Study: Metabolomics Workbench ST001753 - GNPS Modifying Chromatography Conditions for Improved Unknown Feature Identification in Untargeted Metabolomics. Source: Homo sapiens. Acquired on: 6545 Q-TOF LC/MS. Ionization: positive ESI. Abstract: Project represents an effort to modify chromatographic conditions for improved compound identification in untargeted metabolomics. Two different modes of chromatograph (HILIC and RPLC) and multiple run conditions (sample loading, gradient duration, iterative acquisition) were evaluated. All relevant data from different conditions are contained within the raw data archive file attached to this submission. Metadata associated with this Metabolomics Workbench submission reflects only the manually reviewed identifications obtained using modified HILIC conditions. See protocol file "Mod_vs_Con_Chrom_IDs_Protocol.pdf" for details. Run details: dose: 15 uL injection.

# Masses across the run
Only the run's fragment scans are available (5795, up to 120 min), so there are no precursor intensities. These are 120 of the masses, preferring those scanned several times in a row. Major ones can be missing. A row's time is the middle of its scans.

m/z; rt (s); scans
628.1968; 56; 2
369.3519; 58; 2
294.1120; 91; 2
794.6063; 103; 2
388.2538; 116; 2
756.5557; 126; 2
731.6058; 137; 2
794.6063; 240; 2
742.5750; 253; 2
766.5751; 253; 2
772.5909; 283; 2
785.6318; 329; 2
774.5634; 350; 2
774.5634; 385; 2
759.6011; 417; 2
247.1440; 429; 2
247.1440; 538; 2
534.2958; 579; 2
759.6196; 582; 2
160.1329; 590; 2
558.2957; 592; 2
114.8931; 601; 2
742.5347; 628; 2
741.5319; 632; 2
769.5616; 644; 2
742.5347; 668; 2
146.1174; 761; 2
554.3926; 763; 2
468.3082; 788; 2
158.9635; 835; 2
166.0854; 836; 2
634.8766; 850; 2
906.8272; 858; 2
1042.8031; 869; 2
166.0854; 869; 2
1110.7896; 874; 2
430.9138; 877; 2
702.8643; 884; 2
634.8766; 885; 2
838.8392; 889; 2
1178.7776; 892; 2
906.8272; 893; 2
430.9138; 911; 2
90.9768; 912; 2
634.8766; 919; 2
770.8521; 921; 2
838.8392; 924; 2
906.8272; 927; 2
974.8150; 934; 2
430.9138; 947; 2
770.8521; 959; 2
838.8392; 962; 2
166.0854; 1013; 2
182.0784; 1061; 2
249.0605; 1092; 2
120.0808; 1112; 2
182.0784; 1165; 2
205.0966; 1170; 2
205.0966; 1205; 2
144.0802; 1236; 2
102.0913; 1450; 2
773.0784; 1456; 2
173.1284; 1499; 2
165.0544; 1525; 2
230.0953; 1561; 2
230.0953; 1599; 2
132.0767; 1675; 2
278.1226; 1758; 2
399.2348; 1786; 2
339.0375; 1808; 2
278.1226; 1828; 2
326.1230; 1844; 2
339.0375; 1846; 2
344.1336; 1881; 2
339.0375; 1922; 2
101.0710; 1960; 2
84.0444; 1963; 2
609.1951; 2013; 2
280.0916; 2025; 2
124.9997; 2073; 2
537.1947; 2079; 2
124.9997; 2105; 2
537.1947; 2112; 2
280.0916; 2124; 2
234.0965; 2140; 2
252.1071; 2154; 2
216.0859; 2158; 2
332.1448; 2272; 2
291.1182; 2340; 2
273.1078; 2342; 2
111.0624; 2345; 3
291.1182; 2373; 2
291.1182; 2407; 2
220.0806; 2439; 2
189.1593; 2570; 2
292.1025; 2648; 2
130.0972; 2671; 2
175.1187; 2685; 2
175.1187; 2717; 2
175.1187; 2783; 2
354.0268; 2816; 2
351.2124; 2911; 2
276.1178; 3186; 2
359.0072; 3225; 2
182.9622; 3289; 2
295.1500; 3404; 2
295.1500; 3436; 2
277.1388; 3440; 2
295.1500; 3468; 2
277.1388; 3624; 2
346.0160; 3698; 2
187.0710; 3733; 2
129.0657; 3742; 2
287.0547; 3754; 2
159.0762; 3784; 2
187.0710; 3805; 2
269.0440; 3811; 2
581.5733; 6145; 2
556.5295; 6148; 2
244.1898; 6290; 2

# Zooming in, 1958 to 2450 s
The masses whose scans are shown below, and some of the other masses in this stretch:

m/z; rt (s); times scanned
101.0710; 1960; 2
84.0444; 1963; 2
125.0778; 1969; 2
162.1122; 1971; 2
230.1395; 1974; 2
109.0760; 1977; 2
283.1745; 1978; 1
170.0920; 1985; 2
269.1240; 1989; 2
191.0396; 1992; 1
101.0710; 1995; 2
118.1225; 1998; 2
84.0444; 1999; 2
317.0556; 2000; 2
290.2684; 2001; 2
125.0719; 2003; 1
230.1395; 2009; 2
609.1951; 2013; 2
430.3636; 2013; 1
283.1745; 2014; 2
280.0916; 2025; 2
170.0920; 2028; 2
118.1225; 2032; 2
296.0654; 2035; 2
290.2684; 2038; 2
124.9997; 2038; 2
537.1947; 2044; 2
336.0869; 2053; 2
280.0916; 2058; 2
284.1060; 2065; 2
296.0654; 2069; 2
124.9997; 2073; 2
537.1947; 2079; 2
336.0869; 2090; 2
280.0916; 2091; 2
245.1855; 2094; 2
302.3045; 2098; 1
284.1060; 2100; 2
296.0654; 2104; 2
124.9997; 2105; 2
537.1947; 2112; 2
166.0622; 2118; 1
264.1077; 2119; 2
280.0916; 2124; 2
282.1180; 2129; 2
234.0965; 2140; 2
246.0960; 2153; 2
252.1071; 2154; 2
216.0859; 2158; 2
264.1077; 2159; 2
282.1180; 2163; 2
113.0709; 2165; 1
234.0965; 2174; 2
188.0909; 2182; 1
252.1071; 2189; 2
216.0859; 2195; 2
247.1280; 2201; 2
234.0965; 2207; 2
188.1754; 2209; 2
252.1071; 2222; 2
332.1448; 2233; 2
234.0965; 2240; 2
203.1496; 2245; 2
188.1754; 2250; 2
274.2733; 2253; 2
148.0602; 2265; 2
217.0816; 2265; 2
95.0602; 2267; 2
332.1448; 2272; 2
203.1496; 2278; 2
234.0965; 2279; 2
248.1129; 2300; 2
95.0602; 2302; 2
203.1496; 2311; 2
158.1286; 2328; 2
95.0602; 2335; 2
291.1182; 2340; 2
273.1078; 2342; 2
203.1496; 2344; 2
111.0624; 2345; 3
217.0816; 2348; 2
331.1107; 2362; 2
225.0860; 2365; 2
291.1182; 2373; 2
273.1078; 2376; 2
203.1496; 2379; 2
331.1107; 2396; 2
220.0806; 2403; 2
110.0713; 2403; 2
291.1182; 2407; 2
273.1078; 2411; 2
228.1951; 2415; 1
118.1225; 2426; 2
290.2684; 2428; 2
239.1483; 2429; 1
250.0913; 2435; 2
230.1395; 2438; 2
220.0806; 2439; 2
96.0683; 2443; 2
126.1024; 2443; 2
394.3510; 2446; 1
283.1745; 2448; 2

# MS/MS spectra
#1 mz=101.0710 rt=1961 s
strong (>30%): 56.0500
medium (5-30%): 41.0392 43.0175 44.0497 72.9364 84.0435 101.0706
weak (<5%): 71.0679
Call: Composition C4H9N2O+; not identified further. Estimated probability 1.00.
Fragment ions:
  101.0706 precursor
  84.0435 C4H6NO+ (NH3 lost)
  56.0500 C3H6N+ (CH3NO lost)
  44.0497 C2H6N+ (C2H3NO lost)
  43.0175 C2H3O+ (C2H6N2 lost)
  41.0392 C3H5+ (CH4N2O lost)

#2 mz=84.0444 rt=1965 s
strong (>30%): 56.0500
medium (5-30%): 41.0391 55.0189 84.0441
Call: Composition C4H6NO+; not identified further. Estimated probability 1.00.
Fragment ions:
  84.0441 precursor
  56.0500 C3H6N+ (CO lost)
  55.0189 C3H3O+ (CH3N lost)
  41.0391 C3H5+ (HNCO lost)

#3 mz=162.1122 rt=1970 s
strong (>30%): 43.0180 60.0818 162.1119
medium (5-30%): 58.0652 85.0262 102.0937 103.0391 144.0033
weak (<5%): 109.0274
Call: Composition C7H16NO3+; not identified further. Estimated probability 0.99. Likely class: Organonitrogen compounds.
Fragment ions:
  162.1119 precursor
  103.0391 C4H7O3+ (C3H9N lost)
  60.0818 C3H10N+
  58.0652 C3H8N+
  43.0180 C2H3O+

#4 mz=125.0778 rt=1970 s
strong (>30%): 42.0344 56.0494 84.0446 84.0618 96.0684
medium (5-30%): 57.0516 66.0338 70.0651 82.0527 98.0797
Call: Low-mass fragments fit 56.0494 C3H6N+.

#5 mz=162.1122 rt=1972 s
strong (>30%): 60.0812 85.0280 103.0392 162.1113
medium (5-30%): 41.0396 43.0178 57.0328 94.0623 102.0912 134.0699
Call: Composition C7H16NO3+; not identified further. Estimated probability 1.00. Likely class: Organonitrogen compounds.
Fragment ions:
  162.1113 precursor
  103.0392 C4H7O3+ (C3H9N lost)
  102.0912 C5H12NO+ (C2H4O2 lost)
  85.0280 C4H5O2+
  60.0812 C3H10N+
  57.0328 C3H5O+
  43.0178 C2H3O+
  41.0396 C3H5+

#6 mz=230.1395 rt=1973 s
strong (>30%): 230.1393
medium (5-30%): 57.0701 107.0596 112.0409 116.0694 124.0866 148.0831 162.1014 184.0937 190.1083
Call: Composition C12H16N5+; not identified further. Estimated probability 0.92. Likely class: Diazines. A better scan would help confirm this.
Fragment ions:
  230.1393 precursor
  190.1083 C9H12N5+ (C3H4 lost)
  162.1014 C9H12N3+ (C3H4N2 lost)
  124.0866 C6H10N3+
  107.0596 C6H7N2+
  57.0701 C4H9+

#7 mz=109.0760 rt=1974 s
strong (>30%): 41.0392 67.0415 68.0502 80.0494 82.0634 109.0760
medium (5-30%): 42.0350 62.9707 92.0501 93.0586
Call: Composition C6H9N2+; not identified further. Estimated probability 1.00.
Fragment ions:
  109.0760 precursor
  92.0501 C6H6N+ (NH3 lost)
  80.0494 C5H6N+ (CH3N lost)
  68.0502 C4H6N+ (C2H3N lost)
  41.0392 C3H5+ (C3H4N2 lost)

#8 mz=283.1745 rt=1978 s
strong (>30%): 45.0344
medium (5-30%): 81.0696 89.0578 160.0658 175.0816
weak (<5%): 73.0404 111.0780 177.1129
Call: [M+H]+ of C12H26O7, probably Hexaethylene glycol, OCCOCCOCCOCCOCCOCCO. Estimated probability 0.85. Likely class: Organooxygen compounds.
Fragment ions:
  177.1129 C8H17O4+ (piece *CCOCCOCCOCCO)
  81.0696 C6H9+
  45.0344 C2H5O+
Ranked candidates for C12H26O7 [M+H]+:
  Hexaethylene glycol, OCCOCCOCCOCCOCCOCCO 0.85
  none of these 0.15

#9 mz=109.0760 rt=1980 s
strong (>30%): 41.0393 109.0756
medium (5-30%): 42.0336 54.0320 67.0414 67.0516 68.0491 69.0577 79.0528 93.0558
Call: Composition C6H9N2+; not identified further. May be an in-source fragment. Estimated probability 1.00.
Fragment ions:
  109.0756 precursor
  68.0491 C4H6N+ (C2H3N lost)
  42.0336 C2H4N+ (C4H5N lost)
  41.0393 C3H5+ (C3H4N2 lost)

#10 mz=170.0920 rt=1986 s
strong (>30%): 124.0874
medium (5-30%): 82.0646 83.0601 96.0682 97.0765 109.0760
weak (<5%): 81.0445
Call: [M+H]+ of C7H11N3O2, probably 1-Methyl-L-histidine, Cn1cnc(CC(N)C(=O)O)c1. Estimated probability 0.88. Likely class: Carboxylic acids and derivatives.
Fragment ions:
  124.0874 C6H10N3+ (CH2O2 lost)
  109.0760 C6H9N2+ (CH3NO2 lost)
  97.0765 C5H9N2+ (piece *Cc1cn(C)cn1)
  83.0601 C4H7N2+ (piece *c1cn(C)cn1)
  82.0646 C5H8N+ (C2H4N2O2 lost)
  81.0445 C4H5N2+ (piece *c1cn(C)cn1)
Ranked candidates for C7H11N3O2 [M+H]+:
  1-Methyl-L-histidine, Cn1cnc(CC(N)C(=O)O)c1 0.88
  none of these 0.12

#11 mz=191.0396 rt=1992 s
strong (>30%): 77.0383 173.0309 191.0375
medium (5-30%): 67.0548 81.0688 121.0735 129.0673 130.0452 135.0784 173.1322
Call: Low-mass fragments fit 67.0548 C5H7+.

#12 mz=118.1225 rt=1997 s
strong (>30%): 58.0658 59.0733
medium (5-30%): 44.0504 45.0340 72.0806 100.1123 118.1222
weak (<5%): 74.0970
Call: [M+H]+ of C6H15NO, probably N,N-Diethylethanolamine, CCN(CC)CCO. Estimated probability 0.80. Likely class: Organonitrogen compounds.
Fragment ions:
  118.1222 precursor
  100.1123 C6H14N+ (H2O lost)
  74.0970 C4H12N+ (C2H4O lost)
  72.0806 C4H10N+ (C2H6O lost)
  58.0658 C3H8N+ (C3H8O lost)
  45.0340 C2H5O+ (C4H11N lost)
  44.0504 C2H6N+ (C4H10O lost)
Ranked candidates for C6H15NO [M+H]+:
  N,N-Diethylethanolamine, CCN(CC)CCO 0.80
  none of these 0.20

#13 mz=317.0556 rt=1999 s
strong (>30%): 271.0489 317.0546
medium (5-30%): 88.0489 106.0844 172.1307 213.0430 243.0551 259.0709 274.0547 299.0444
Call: Losses from the precursor: H2O to 299.0444, CH2O2 to 271.0489, C2H2O3 to 243.0551.

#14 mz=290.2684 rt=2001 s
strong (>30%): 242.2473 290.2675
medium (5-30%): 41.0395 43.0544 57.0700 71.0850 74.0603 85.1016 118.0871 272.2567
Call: Ion C16H36NO3+, likely [M+H]+ of C16H35NO3; structure open. Estimated probability 0.82. Likely class: Organonitrogen compounds.
Fragment ions:
  290.2675 precursor
  272.2567 C16H34NO2+ (H2O lost)
  242.2473 C15H32NO+ (CH4O2 lost)
  118.0871 C5H12NO2+
  85.1016 C6H13+
  74.0603 C3H8NO+
  71.0850 C5H11+
  57.0700 C4H9+
  43.0544 C3H7+
  41.0395 C3H5+
Ranked candidates for C16H35NO3 [M+H]+:
  N,N-bis(2-hydroxyethyl)dodecan-1-amine oxide, CCCCCCCCCCCC[N+]([O-])(CCO)CCO 0.28
  none of these 0.72

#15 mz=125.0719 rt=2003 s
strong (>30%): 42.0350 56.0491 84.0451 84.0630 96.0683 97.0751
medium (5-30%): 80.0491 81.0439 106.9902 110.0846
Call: Low-mass fragments fit 84.0451 C4H6NO+, 80.0491 C5H6N+, 56.0491 C3H6N+. Commonly read as 84.0451 (glutamate or glutamine fragment), though other structures fit.

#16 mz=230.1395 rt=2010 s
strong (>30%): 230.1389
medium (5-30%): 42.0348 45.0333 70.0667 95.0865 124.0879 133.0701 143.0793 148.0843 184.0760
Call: Composition C12H16N5+; not identified further. A better scan would help confirm this.

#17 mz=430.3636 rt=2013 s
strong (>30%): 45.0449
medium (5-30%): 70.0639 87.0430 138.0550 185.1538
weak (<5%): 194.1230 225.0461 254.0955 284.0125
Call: Low-mass fragments fit 87.0430 C4H7O2+. Candidate ion formulas, none certain: C23H48N3O4+ 0.45.

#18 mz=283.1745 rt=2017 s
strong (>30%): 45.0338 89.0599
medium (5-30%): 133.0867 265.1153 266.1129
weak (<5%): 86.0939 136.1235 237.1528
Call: Tentatively Hexaethylene glycol, OCCOCCOCCOCCOCCOCCO (C12H26O7, [M+H]+). Estimated probability 0.68. Likely class: Organooxygen compounds.
Fragment ions:
  133.0867 C6H13O3+
  89.0599 C4H9O2+
  45.0338 C2H5O+
Ranked candidates for C12H26O7 [M+H]+:
  Hexaethylene glycol, OCCOCCOCCOCCOCCOCCO 0.68
  none of these 0.32

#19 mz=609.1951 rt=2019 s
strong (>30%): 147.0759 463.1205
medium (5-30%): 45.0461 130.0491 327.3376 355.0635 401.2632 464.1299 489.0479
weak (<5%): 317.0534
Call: Low-mass fragments fit 147.0759 C5H11N2O3+, 130.0491 C5H8NO3+.

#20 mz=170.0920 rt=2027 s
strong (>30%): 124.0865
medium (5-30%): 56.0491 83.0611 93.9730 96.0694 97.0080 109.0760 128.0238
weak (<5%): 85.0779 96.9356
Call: Ion C7H12N3O2+, likely [M+H]+ of C7H11N3O2; structure open. Estimated probability 0.93. Likely class: Carboxylic acids and derivatives. A better scan would help confirm this.
Fragment ions:
  124.0865 C6H10N3+ (CH2O2 lost)
  109.0760 C6H9N2+ (CH3NO2 lost)
  83.0611 C4H7N2+ (C3H5NO2 lost)
  56.0491 C3H6N+
Ranked candidates for C7H11N3O2 [M+H]+:
  1-Methyl-L-histidine, Cn1cnc(CC(N)C(=O)O)c1 0.32
  2-amino-3-(2-methyl-1H-imidazol-5-yl)propanoic acid, Cc1ncc(CC(N)C(=O)O)[nH]1 0.03
  none of these 0.65

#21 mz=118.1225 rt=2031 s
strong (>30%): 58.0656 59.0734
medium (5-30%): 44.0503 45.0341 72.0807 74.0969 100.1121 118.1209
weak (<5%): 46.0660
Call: [M+H]+ of C6H15NO, probably N,N-Diethylethanolamine, CCN(CC)CCO. Estimated probability 0.80. Likely class: Organonitrogen compounds.
Fragment ions:
  100.1121 C6H14N+ (H2O lost)
  74.0969 C4H12N+ (C2H4O lost)
  72.0807 C4H10N+ (C2H6O lost)
  58.0656 C3H8N+ (C3H8O lost)
  46.0660 C2H8N+ (C4H8O lost)
  45.0341 C2H5O+ (C4H11N lost)
  44.0503 C2H6N+ (C4H10O lost)
Ranked candidates for C6H15NO [M+H]+:
  N,N-Diethylethanolamine, CCN(CC)CCO 0.80
  none of these 0.20

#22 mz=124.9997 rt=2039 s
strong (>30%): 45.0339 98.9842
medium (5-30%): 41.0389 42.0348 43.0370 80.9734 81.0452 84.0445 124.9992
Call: Tentative composition C2H6O4P+. The call may need more than this one scan. Estimated probability 0.83.
Fragment ions:
  124.9992 precursor
  98.9842 H4O4P+ (C2H2 lost)
  80.9734 H2O3P+ (C2H4O lost)
  45.0339 C2H5O+ (HPO3 lost)
Ranked candidates:
  O=P1(O)OCCO1 as [M+H]+ 0.28
  2-Hydroxyethyl phosphate, O=P(O)(O)OCCO as [M+H-H2O]+ 0.06
  none of these 0.66

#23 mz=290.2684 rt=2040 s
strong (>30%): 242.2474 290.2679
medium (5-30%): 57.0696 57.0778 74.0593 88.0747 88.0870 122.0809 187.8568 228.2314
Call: Tentatively N,N-bis(2-hydroxyethyl)dodecan-1-amine oxide, CCCCCCCCCCCC[N+]([O-])(CCO)CCO or a related isomer (C16H35NO3, [M+H]+). Estimated probability 0.63. Likely class: Organonitrogen compounds.
Fragment ions:
  290.2679 precursor
  242.2474 C15H32NO+ (CH4O2 lost)
  228.2314 C14H30NO+ (C2H6O2 lost)
  122.0809 C4H12NO3+
  88.0747 C4H10NO+
  74.0593 C3H8NO+
  57.0696 C4H9+

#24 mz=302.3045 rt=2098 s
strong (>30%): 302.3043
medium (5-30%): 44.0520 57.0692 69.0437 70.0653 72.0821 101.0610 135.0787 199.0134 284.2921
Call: Low-mass fragments fit 70.0653 C4H8N+, 69.0437 C3H5N2+, 57.0692 C4H9+. Commonly read as 70.0653 (proline immonium), though other structures fit.

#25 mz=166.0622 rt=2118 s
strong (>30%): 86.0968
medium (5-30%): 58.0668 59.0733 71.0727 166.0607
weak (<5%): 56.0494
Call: Tentative composition C5H13NO3P+. Another ion of the same compound would help confirm this. Estimated probability 0.79.
Fragment ions:
  166.0607 precursor
  86.0968 C5H12N+ (HPO3 lost)

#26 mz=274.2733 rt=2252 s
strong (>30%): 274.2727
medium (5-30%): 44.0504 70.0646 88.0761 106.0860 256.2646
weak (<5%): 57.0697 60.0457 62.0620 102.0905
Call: Likely Lauryldiethanolamine, CCCCCCCCCCCCN(CCO)CCO or a close isomer (C16H35NO2, [M+H]+). Estimated probability 0.81.
Fragment ions:
  274.2727 precursor
  256.2646 C16H34NO+ (H2O lost)
  106.0860 C4H12NO2+
  102.0905 C5H12NO+
  88.0761 C4H10NO+
  70.0646 C4H8N+
  57.0697 C4H9+
  44.0504 C2H6N+
Ranked candidates:
  Lauryldiethanolamine, CCCCCCCCCCCCN(CCO)CCO as [M+H]+ 0.46
  Palmitic acid, CCCCCCCCCCCCCCCC(=O)O as [M+NH4]+ 0.19
  none of these 0.35

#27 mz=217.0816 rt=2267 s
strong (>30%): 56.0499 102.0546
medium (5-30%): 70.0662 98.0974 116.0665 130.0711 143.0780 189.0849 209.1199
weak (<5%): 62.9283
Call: Tentative composition C8H13N2O5+. The call may need more than this one scan. Estimated probability 0.74.
Fragment ions:
  102.0546 C4H8NO2+
  98.0974 C6H12N+
  56.0499 C3H6N+
Ranked candidates:
  2-[4-(carboxymethyl)-3-oxopiperazin-1-yl]acetic acid, O=C(O)CN1CCN(CC(=O)O)C(=O)C1 as [M+H]+ 0.25
  Ethylenediaminetriacetic acid, O=C(O)CNCCN(CC(=O)O)CC(=O)O as [M+H-H2O]+ 0.06
  none of these 0.69

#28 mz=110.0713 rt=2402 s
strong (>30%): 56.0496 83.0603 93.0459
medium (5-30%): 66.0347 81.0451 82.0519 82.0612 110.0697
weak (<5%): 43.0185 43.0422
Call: Ion C5H8N3+, likely [M+H]+ of C5H7N3; structure open. Estimated probability 0.89.
Fragment ions:
  83.0603 C4H7N2+ (HCN lost)
  81.0451 C4H5N2+ (CH3N lost)
  66.0347 C4H4N+ (CH4N2 lost)
  56.0496 C3H6N+ (C2H2N2 lost)
Ranked candidates for C5H7N3 [M+H]+:
  2-(1H-imidazol-5-yl)ethenamine, NC=Cc1cnc[nH]1 0.07
  3,4-diaminopyridine, N=c1cc[nH]cc1N 0.04
  none of these 0.89

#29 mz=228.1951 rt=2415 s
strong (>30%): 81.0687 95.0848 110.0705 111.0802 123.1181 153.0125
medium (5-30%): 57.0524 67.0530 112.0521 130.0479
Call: Composition C13H26NO2+; not identified further.

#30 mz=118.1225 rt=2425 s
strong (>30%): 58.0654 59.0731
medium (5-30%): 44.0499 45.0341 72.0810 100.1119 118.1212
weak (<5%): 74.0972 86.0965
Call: [M+H]+ of C6H15NO, probably N,N-Diethylethanolamine, CCN(CC)CCO. Estimated probability 0.80. Likely class: Organonitrogen compounds.
Fragment ions:
  118.1212 precursor
  100.1119 C6H14N+ (H2O lost)
  74.0972 C4H12N+ (C2H4O lost)
  72.0810 C4H10N+ (C2H6O lost)
  58.0654 C3H8N+ (C3H8O lost)
  45.0341 C2H5O+ (C4H11N lost)
  44.0499 C2H6N+ (C4H10O lost)
Ranked candidates for C6H15NO [M+H]+:
  N,N-Diethylethanolamine, CCN(CC)CCO 0.80
  none of these 0.20

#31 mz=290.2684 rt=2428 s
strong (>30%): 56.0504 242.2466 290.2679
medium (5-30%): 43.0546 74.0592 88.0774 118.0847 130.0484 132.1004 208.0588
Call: Tentative composition C16H36NO3+. Estimated probability 0.86.
Fragment ions:
  290.2679 precursor
  242.2466 C15H32NO+ (CH4O2 lost)
  74.0592 C3H8NO+
  56.0504 C3H6N+
  43.0546 C3H7+
Ranked candidates:
  16-hydroxypalmitic acid, O=C(O)CCCCCCCCCCCCCCCO as [M+NH4]+ 0.26
  N,N-bis(2-hydroxyethyl)dodecan-1-amine oxide, CCCCCCCCCCCC[N+]([O-])(CCO)CCO as [M+H]+ 0.04
  hydroxyhexadecanoate, CCCCCCCCCCCCCCC(O)C(=O)O as [M+NH4]+ 0.04
  none of these 0.66

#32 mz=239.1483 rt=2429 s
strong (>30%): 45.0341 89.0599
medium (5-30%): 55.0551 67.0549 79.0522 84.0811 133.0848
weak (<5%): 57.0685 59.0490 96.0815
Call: Low-mass fragments fit 89.0599 C4H9O2+, 84.0811 C5H10N+, 67.0549 C5H7+, 55.0551 C4H7+, 45.0341 C2H5O+. Commonly read as 89.0599 (polyethylene glycol unit), though other structures fit.

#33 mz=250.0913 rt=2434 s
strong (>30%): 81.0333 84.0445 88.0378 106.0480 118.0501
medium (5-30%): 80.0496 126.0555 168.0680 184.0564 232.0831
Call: Ion C9H16NO7+, likely [M+H]+ of C9H15NO7; structure open. Estimated probability 0.80.
Fragment ions:
  126.0555 C6H8NO2+
  118.0501 C4H8NO3+
  84.0445 C4H6NO+
  81.0333 C5H5O+
  80.0496 C5H6N+
Ranked candidates:
  5-acetamido-3,5-dideoxy-arabino-hept-2-ulopyranosonic acid, CC(=O)NC1C(O)CC(O)(C(=O)O)OC1CO as [M+H]+ 0.05
  Neuraminic acid, NC1C(O)CC(O)(C(=O)O)OC1C(O)C(O)CO as [M+H-H2O]+ 0.04
  NC1C2CC(O)(C(=O)O)OC1C(O)C(CO)O2 as [M+H]+ 0.03
  none of these 0.88

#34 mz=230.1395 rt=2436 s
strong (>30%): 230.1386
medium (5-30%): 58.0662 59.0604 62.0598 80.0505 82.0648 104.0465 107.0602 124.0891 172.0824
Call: Composition C12H16N5+; not identified further. A better scan would help confirm this.

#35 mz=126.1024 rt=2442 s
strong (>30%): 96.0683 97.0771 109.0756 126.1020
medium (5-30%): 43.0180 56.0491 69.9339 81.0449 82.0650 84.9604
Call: Tentatively 3-methylhistamine, Cn1cncc1CCN (C6H11N3, [M+H]+). Estimated probability 0.54. Likely class: Azoles.
Fragment ions:
  126.1020 precursor
  109.0756 C6H9N2+ (NH3 lost)
  82.0650 C5H8N+ (CH4N2 lost)
  81.0449 C4H5N2+ (C2H7N lost)
  56.0491 C3H6N+ (C3H6N2 lost)
Ranked candidates for C6H11N3 [M+H]+:
  3-methylhistamine, Cn1cncc1CCN 0.54
  1-Methylhistamine, Cn1cnc(CCN)c1 0.05
  none of these 0.41

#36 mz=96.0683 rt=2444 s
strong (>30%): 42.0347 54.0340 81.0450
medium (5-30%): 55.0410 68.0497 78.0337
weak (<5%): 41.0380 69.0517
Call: Low-mass fragments fit 81.0450 C4H5N2+, 68.0497 C4H6N+, 54.0340 C3H4N+, 42.0347 C2H4N+.

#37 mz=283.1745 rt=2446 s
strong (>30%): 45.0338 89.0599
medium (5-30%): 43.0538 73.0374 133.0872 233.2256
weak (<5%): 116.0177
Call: Tentatively Hexaethylene glycol, OCCOCCOCCOCCOCCOCCO (C12H26O7, [M+H]+). Estimated probability 0.67. Likely class: Organooxygen compounds.
Fragment ions:
  89.0599 C4H9O2+
  45.0338 C2H5O+
  43.0538 C3H7+
Ranked candidates for C12H26O7 [M+H]+:
  Hexaethylene glycol, OCCOCCOCCOCCOCCOCCO 0.67
  none of these 0.33

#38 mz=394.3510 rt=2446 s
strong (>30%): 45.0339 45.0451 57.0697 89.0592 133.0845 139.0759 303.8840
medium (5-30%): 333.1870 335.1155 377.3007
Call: Low-mass fragments fit 89.0592 C4H9O2+, 57.0697 C4H9+, 45.0339 C2H5O+. Commonly read as 89.0592 (polyethylene glycol unit), though other structures fit.

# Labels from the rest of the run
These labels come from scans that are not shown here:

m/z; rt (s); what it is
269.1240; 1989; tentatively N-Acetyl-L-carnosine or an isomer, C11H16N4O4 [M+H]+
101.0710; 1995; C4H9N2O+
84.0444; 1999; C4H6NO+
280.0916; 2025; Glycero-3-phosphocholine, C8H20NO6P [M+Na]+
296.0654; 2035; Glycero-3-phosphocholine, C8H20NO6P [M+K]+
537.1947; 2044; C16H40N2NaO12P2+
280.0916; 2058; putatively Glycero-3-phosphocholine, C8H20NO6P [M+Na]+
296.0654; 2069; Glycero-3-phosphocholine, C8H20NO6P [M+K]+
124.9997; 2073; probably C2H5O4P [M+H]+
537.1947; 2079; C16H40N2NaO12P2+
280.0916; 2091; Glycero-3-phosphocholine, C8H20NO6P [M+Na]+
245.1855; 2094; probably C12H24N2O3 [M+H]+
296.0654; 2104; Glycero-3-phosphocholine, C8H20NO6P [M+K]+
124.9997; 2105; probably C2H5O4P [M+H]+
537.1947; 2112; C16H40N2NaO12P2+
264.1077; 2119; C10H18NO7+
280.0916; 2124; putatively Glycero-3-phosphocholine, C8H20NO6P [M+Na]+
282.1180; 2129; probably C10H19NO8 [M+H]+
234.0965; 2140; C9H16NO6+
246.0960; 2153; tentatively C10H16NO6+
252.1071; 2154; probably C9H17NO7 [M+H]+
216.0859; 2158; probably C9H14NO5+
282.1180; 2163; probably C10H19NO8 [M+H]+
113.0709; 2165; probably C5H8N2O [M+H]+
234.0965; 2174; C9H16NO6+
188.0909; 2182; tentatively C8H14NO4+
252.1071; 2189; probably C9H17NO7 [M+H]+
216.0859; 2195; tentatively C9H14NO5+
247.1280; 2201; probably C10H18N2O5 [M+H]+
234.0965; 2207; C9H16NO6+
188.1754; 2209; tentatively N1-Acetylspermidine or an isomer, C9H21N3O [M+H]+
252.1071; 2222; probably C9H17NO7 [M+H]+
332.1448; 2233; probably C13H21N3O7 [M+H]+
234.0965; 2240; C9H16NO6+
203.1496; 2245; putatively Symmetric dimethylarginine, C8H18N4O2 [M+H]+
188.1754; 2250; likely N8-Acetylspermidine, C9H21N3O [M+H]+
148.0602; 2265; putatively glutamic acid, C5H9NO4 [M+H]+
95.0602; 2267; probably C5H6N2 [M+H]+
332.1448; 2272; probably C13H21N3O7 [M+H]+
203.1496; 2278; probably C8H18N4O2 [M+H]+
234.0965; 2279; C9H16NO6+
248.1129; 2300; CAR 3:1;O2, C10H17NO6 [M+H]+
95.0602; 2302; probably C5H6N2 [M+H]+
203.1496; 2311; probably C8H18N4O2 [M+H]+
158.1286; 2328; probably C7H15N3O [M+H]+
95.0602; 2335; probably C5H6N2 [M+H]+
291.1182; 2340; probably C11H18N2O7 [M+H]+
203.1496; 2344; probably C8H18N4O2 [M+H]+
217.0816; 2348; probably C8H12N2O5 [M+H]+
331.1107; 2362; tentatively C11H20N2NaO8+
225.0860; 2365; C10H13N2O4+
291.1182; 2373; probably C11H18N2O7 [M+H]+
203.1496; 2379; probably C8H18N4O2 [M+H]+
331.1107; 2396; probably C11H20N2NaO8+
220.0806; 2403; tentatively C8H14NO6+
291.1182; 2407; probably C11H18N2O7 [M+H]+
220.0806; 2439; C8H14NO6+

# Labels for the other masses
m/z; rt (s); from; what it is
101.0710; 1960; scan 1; C4H9N2O+
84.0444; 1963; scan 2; C4H6NO+
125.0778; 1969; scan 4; unknown
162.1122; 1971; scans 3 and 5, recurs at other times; C7H16NO3+ (perhaps background, or a peak's tail)
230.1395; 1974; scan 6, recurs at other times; probably C12H16N5+ (perhaps background, or a peak's tail)
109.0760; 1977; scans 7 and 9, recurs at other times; C6H9N2+ (perhaps background, or a peak's tail)
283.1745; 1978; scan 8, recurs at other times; likely Hexaethylene glycol, C12H26O7 [M+H]+, usually a lab contaminant (perhaps background, or a peak's tail)
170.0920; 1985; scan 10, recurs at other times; likely 1-Methyl-L-histidine, C7H11N3O2 [M+H]+ (perhaps background, or a peak's tail)
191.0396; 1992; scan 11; unknown
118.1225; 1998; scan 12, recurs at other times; likely N,N-Diethylethanolamine, C6H15NO [M+H]+, usually a lab contaminant (perhaps background, or a peak's tail)
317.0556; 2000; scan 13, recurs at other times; unknown (perhaps background, or a peak's tail)
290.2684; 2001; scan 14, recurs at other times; probably C16H35NO3 [M+H]+ (perhaps background, or a peak's tail)
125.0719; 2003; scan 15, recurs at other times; unknown (perhaps background, or a peak's tail)
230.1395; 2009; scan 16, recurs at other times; probably C12H16N5+ (perhaps background, or a peak's tail)
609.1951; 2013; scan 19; unknown
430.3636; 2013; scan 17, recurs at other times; unknown (perhaps background, or a peak's tail)
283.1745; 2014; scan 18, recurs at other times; tentatively Hexaethylene glycol, C12H26O7 [M+H]+, usually a lab contaminant (perhaps background, or a peak's tail)
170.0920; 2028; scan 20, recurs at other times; probably C7H11N3O2 [M+H]+ (perhaps background, or a peak's tail)
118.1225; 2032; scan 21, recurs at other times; likely N,N-Diethylethanolamine, C6H15NO [M+H]+, usually a lab contaminant (perhaps background, or a peak's tail)
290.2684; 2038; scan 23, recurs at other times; tentatively N,N-bis(2-hydroxyethyl)dodecan-1-amine oxide or an isomer, C16H35NO3 [M+H]+, usually a lab contaminant (perhaps background, or a peak's tail)
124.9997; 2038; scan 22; tentatively C2H6O4P+
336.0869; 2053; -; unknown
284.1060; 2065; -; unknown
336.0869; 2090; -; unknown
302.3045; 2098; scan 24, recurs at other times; unknown (perhaps background, or a peak's tail)
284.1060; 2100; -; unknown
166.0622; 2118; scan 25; tentatively C5H13NO3P+
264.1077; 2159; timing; probably [M+H-H2O]+ of the molecule that gives 282.1180 (C10H19NO8)
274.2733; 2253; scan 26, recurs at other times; likely Lauryldiethanolamine or an isomer, C16H35NO2 [M+H]+, usually a lab contaminant (perhaps background, or a peak's tail)
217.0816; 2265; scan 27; tentatively C8H13N2O5+
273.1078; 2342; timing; probably [M+H-H2O]+ of the molecule that gives 291.1182 (C11H18N2O7)
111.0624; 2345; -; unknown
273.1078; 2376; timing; probably [M+H-H2O]+ of the molecule that gives 291.1182 (C11H18N2O7)
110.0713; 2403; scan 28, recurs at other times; probably C5H7N3 [M+H]+ (perhaps background, or a peak's tail)
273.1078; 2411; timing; probably [M+H-H2O]+ of the molecule that gives 291.1182 (C11H18N2O7)
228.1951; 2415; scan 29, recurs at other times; probably C13H26NO2+ (perhaps background, or a peak's tail)
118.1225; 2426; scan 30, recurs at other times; likely N,N-Diethylethanolamine, C6H15NO [M+H]+, usually a lab contaminant (perhaps background, or a peak's tail)
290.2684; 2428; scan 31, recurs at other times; tentatively C16H36NO3+ (perhaps background, or a peak's tail)
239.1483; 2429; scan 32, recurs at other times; unknown (perhaps background, or a peak's tail)
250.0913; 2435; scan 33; probably C9H15NO7 [M+H]+
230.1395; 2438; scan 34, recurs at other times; probably C12H16N5+ (perhaps background, or a peak's tail)
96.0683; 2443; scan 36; unknown
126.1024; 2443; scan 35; tentatively 3-methylhistamine, C6H11N3 [M+H]+
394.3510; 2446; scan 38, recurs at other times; unknown (perhaps background, or a peak's tail)
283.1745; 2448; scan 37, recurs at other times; tentatively Hexaethylene glycol, C12H26O7 [M+H]+, usually a lab contaminant (perhaps background, or a peak's tail)

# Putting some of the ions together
- At 2163 s, 2 masses probably come from one molecule, C10H19NO8: 282.1180 [M+H]+ and 264.1077 [M+H-H2O]+.
- At 2340 s, 2 masses probably come from one molecule, C11H18N2O7: 291.1182 [M+H]+ and 273.1078 [M+H-H2O]+.
- At 2373 s, 2 masses probably come from one molecule, C11H18N2O7: 291.1182 [M+H]+ and 273.1078 [M+H-H2O]+.
- At 2407 s, 2 masses probably come from one molecule, C11H18N2O7: 291.1182 [M+H]+ and 273.1078 [M+H-H2O]+.